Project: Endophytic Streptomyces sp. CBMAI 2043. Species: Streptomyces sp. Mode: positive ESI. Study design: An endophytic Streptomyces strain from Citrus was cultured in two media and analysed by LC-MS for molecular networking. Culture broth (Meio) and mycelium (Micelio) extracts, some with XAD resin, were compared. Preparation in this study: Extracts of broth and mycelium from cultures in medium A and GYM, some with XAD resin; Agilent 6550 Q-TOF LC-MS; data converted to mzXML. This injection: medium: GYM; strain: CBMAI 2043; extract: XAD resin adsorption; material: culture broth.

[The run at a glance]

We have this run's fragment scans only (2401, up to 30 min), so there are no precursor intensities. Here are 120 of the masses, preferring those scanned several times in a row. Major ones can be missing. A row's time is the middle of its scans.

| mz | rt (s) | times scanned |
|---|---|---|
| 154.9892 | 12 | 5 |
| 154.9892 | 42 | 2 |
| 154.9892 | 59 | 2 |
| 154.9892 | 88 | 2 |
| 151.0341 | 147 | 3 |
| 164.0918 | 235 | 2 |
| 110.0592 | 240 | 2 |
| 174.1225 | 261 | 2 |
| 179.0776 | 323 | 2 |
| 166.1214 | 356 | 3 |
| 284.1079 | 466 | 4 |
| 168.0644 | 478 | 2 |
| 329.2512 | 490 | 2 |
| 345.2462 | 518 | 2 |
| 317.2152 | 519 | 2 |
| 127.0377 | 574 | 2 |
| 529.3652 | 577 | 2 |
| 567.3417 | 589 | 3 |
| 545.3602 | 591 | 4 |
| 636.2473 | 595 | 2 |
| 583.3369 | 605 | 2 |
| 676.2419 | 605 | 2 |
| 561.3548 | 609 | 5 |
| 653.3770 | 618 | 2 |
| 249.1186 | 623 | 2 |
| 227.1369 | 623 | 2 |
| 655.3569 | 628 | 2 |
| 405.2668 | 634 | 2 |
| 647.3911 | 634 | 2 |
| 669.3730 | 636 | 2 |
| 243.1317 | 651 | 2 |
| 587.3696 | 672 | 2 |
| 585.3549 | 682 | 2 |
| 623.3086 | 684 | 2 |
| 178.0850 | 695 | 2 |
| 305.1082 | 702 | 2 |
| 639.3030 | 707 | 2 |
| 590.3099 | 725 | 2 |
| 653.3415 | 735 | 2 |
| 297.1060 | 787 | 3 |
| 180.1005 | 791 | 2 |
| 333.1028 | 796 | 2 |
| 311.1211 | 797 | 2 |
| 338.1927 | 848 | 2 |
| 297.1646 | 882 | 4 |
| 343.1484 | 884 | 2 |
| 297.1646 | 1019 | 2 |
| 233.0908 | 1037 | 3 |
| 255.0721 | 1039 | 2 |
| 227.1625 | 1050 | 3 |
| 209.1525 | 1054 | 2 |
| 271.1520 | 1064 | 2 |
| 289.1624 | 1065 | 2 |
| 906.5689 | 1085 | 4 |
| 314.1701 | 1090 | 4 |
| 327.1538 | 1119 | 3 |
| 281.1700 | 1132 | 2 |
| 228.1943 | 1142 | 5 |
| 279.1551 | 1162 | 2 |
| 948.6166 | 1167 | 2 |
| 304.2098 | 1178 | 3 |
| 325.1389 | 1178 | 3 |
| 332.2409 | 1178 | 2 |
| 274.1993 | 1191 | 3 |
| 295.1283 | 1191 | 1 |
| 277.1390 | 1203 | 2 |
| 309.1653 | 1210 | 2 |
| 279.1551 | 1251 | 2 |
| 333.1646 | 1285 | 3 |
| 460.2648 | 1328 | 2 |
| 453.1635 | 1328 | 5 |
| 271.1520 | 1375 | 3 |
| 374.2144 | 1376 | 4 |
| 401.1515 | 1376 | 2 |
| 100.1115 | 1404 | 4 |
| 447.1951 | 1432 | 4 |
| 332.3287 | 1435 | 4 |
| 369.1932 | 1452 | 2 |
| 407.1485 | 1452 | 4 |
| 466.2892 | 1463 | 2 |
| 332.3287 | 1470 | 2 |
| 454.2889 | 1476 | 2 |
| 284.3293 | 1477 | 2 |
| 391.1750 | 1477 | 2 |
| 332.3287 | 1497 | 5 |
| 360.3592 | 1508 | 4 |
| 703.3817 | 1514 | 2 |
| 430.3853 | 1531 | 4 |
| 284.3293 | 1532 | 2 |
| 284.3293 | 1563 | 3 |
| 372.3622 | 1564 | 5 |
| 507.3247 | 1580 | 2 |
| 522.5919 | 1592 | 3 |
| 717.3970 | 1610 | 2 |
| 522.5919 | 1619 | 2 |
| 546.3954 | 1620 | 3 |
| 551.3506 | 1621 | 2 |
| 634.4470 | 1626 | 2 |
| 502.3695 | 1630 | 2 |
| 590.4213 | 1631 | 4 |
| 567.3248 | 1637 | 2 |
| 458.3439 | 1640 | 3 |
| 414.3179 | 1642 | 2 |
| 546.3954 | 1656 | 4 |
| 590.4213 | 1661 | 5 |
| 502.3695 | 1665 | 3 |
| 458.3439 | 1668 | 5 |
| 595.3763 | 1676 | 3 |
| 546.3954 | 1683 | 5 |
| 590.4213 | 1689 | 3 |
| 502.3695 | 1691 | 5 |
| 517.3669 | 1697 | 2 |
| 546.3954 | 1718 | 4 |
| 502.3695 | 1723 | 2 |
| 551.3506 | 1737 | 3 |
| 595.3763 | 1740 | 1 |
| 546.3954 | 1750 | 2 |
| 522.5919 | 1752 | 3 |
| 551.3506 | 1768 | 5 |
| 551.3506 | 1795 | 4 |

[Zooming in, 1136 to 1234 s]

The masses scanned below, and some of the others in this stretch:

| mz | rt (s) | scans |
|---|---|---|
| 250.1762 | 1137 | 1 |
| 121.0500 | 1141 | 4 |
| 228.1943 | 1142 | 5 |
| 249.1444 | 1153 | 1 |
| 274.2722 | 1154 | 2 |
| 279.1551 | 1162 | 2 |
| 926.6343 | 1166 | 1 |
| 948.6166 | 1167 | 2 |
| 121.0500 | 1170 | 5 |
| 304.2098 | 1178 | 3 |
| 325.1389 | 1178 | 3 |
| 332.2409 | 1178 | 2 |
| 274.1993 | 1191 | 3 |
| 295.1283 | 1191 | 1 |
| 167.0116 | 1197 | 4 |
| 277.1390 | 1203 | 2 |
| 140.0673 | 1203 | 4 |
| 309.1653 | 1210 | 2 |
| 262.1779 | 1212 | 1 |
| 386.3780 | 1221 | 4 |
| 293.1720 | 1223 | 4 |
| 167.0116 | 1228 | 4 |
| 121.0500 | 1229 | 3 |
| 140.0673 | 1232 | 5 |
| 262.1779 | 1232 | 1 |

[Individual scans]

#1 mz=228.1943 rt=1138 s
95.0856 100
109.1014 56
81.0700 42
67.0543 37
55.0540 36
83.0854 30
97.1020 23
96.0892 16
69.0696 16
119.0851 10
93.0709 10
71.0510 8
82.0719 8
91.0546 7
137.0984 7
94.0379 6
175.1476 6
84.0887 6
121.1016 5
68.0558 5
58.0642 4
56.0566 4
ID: Ion formula C13H26NO2+; adduct and structure open. Class: Fatty Acyls.

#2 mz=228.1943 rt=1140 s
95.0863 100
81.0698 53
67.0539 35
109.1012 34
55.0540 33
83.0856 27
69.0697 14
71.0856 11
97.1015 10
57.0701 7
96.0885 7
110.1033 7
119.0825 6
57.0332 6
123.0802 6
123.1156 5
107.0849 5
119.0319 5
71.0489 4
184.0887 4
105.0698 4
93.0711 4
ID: Assigned product ions: 95.0863 C7H11+, 81.0698 C6H9+. Ion formula C13H26NO2+; adduct and structure open.

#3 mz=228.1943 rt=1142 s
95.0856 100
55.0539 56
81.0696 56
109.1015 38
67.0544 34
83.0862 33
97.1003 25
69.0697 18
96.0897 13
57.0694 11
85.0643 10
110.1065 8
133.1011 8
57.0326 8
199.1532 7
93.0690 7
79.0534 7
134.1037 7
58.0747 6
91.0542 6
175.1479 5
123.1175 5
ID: Peaks explained: 109.1015 C8H13+, 95.0856 C7H11+, 83.0862 C6H11+, 81.0696 C6H9+, 67.0544 C5H7+, 55.0539 C4H7+. Ion formula C13H26NO2+; adduct and structure open.

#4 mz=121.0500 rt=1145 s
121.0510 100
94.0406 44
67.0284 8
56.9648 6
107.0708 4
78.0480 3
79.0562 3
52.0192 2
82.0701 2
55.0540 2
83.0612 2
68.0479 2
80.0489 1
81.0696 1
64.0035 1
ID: Neutral losses: HCN to 94.0406. C5H5N4+; most likely C5H4N4 as [M+H]+. No structure assigned. A better scan would help confirm this.
Ranked candidates for C5H4N4 [M+H]+: Purine, c1ncc2nc[nH]c2n1 0.40; 2-(1H-azirin-2-yl)-1,3,5-triazine, C1=C(c2ncncn2)N1 0.04; something else 0.56

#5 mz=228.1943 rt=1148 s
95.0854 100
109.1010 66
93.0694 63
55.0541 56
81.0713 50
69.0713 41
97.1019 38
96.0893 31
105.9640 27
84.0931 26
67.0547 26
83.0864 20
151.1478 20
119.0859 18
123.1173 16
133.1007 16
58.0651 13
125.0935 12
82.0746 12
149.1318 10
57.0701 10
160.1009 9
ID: Ion formula C13H26NO2+; adduct and structure open.
Ranked candidates for C13H25NO2 [M+H]+: 13-aminotridec-8-enoic acid, NCCCCC=CCCCCCCC(=O)O 0.35; something else 0.65

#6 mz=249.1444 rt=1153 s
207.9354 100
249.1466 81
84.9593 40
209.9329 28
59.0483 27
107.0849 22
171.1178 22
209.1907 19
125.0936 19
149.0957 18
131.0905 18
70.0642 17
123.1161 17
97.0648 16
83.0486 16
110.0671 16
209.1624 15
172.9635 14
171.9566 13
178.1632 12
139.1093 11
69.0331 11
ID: Fragments with one fitting formula: 171.1178 C13H15+, 123.1161 C9H15+, 107.0849 C8H11+.

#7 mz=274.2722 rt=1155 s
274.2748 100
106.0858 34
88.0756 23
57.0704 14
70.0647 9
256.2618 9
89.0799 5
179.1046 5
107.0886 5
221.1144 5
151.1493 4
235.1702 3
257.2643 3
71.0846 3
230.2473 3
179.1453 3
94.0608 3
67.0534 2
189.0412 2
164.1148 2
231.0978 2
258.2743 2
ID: Assigned product ions: 106.0858 C4H12NO2+, 88.0756 C4H10NO+, 57.0704 C4H9+. [M+H]+ of C16H35NO2; a weak lead is Lauryldiethanolamine, CCCCCCCCCCCCN(CCO)CCO or something close to it.

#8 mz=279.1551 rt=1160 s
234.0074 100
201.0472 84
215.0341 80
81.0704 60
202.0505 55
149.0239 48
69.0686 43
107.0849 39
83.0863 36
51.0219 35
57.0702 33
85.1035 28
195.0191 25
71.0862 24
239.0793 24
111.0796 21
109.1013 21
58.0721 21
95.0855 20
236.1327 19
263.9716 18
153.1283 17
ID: Best ion formula, uncertain: C16H23O4+. The call may need more than this one scan.

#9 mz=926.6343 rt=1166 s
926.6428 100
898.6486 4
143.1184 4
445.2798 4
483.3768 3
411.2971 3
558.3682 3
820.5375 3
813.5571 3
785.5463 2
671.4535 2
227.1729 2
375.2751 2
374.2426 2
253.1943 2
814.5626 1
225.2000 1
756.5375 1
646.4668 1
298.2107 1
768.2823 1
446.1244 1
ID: Neutral losses: CO to 898.6486. Fragments with one fitting formula: 143.1184 C7H15N2O+.

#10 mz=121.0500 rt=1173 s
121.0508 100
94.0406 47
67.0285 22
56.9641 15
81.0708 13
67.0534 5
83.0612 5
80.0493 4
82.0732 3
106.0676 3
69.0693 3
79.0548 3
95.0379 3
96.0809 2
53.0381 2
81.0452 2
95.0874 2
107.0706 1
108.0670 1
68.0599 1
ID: Neutral losses: HCN to 94.0406. [M+H]+ of C5H4N4, probably Purine, c1ncc2nc[nH]c2n1. A better scan would help confirm this.
Ranked candidates for C5H4N4 [M+H]+: Purine, c1ncc2nc[nH]c2n1 0.80; something else 0.20

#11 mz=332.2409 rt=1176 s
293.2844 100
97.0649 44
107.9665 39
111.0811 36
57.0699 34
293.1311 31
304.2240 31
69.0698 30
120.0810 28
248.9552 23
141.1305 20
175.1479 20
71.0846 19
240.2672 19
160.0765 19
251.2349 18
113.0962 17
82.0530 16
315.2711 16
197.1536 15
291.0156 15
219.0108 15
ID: Fragments with one fitting formula: 120.0810 C8H10N+, 111.0811 C7H11O+, 97.0649 C6H9O+, 69.0698 C5H9+, 57.0699 C4H9+.

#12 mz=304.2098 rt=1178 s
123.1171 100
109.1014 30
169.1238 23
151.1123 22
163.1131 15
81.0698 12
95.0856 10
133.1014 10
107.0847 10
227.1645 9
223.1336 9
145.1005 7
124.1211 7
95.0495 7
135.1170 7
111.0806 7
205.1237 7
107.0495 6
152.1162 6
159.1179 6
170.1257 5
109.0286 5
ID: Fragments with one fitting formula: 133.1014 C10H13+, 123.1171 C9H15+, 109.1014 C8H13+, 95.0856 C7H11+, 81.0698 C6H9+. Formula candidates: C15H30NO5+ 0.40.

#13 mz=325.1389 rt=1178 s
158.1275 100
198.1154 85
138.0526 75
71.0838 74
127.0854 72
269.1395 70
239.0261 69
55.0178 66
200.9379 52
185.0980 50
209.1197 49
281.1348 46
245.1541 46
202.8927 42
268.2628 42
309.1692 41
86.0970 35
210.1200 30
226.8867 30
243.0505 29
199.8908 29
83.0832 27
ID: Fragments with one fitting formula: 86.0970 C5H12N+, 55.0178 C3H3O+.

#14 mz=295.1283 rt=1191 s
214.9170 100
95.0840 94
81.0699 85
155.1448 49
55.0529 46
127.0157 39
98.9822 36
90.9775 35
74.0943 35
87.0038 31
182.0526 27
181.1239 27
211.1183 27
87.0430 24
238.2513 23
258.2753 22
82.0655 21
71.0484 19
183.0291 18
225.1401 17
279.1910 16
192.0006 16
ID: Fragments with one fitting formula: 82.0655 C5H8N+, 81.0699 C6H9+.

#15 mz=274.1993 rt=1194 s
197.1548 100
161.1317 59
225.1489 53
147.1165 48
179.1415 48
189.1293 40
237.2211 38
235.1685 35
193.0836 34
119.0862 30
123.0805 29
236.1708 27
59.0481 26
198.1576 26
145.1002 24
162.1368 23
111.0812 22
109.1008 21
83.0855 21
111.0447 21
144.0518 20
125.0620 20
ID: Peaks explained: 225.1489 C13H21O3+, 161.1317 C12H17+, 147.1165 C11H15+, 123.0805 C8H11O+, 119.0862 C9H11+, 111.0812 C7H11O+. Best ion formula, uncertain: C14H28NO4+.

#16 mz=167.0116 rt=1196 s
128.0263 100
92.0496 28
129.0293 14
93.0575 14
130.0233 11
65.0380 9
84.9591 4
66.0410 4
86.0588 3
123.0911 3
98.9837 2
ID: Fragments with one fitting formula: 92.0496 C6H6N+.

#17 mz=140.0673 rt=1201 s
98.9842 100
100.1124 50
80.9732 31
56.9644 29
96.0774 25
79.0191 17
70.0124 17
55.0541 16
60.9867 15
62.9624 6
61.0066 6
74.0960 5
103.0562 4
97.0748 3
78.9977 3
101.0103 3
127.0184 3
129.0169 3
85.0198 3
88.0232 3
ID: Fragments with one fitting formula: 55.0541 C4H7+.

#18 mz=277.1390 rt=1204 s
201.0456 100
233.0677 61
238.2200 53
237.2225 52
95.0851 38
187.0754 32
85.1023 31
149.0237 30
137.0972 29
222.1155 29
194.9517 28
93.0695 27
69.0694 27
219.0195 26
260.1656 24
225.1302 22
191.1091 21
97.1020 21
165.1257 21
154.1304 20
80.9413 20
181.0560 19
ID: Fragments with one fitting formula: 97.1020 C7H13+, 95.0851 C7H11+, 93.0695 C7H9+, 69.0694 C5H9+.

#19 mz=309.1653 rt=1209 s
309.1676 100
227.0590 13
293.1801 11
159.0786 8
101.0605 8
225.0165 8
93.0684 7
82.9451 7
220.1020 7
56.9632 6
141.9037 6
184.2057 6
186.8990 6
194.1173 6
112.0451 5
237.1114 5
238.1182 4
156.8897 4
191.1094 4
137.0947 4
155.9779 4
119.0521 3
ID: Fragments with one fitting formula: 101.0605 C5H9O2+.

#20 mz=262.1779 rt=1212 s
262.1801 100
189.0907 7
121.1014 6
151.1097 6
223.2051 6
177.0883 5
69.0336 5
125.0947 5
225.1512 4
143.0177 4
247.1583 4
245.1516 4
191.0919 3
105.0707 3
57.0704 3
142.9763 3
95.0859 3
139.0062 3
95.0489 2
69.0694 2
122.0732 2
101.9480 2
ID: Best ion formula, uncertain: C16H24NO2+.

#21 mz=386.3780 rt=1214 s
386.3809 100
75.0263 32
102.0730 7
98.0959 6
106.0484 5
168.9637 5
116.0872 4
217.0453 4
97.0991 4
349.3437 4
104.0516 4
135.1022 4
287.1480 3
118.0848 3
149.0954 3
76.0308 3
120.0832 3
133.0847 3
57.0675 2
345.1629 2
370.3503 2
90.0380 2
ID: Fragments with one fitting formula: 135.1022 C6H15O3+, 98.0959 C6H12N+.

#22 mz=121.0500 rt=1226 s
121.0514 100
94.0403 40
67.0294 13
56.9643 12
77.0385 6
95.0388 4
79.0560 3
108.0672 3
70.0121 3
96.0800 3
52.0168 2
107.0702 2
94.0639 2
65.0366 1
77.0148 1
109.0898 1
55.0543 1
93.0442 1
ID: Neutral losses: HCN to 94.0403. C5H5N4+; most likely C5H4N4 as [M+H]+. No structure assigned. A better scan would help confirm this.
Ranked candidates for C5H4N4 [M+H]+: Purine, c1ncc2nc[nH]c2n1 0.39; 2-(1H-azirin-2-yl)-1,3,5-triazine, C1=C(c2ncncn2)N1 0.19; 1H-pyrrolo[2,3-d]imidazol-5-imine, N=C1C=c2[nH]cnc2=N1 0.05; something else 0.37

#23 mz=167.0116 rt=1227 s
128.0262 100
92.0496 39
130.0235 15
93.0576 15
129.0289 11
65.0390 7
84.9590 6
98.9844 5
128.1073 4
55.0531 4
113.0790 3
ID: Fragments with one fitting formula: 92.0496 C6H6N+.

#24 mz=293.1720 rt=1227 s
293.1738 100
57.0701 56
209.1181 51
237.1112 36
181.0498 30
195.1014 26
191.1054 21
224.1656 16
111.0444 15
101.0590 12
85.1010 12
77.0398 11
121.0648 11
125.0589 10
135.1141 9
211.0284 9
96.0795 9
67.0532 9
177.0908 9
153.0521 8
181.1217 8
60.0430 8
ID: Peaks explained: 209.1181 C12H17O3+, 57.0701 C4H9+. Ion formula C17H25O4+; adduct and structure open.

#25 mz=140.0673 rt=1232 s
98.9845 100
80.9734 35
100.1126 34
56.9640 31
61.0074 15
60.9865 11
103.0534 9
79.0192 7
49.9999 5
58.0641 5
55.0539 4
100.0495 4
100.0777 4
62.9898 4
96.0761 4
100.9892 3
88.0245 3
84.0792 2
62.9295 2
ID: Unknown.

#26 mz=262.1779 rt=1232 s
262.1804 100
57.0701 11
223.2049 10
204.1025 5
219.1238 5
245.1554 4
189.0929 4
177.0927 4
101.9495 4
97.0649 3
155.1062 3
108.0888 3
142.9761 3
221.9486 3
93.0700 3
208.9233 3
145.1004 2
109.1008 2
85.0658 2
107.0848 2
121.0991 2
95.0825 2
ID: Ion formula C16H24NO2+; adduct and structure open.

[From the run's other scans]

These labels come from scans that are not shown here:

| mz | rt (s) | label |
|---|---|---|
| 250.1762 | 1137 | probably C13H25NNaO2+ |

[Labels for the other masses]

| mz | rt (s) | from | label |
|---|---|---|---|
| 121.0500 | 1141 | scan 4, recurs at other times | probably C5H4N4 [M+H]+ (perhaps background, or a peak's tail) |
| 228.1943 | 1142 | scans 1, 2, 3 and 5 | C13H26NO2+ |
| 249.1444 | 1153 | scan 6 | unassigned |
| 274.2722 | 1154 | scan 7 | tentatively Lauryldiethanolamine or an isomer, C16H35NO2 [M+H]+, usually a lab contaminant |
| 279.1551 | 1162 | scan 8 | tentatively C16H23O4+ |
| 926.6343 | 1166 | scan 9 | unassigned |
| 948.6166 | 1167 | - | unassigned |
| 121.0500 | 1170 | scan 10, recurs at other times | likely Purine, C5H4N4 [M+H]+ (perhaps background, or a peak's tail) |
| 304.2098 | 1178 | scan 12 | unassigned |
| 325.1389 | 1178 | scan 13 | unassigned |
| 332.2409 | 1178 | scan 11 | unassigned |
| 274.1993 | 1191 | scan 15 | tentatively C14H28NO4+ |
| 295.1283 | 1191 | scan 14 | unassigned |
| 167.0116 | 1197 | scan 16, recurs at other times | unassigned (perhaps background, or a peak's tail) |
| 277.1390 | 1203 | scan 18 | unassigned |
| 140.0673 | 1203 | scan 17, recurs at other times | unassigned (perhaps background, or a peak's tail) |
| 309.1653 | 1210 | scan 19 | unassigned |
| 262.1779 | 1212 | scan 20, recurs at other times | tentatively C16H24NO2+ (perhaps background, or a peak's tail) |
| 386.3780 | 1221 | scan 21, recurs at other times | unassigned (perhaps background, or a peak's tail) |
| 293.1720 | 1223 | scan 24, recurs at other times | C17H25O4+ (perhaps background, or a peak's tail) |
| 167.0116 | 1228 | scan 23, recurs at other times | unassigned (perhaps background, or a peak's tail) |
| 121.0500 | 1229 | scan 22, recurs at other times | probably C5H4N4 [M+H]+ (perhaps background, or a peak's tail) |
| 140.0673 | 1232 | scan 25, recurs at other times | unassigned (perhaps background, or a peak's tail) |
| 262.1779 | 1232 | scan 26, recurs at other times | probably C16H24NO2+ (perhaps background, or a peak's tail) |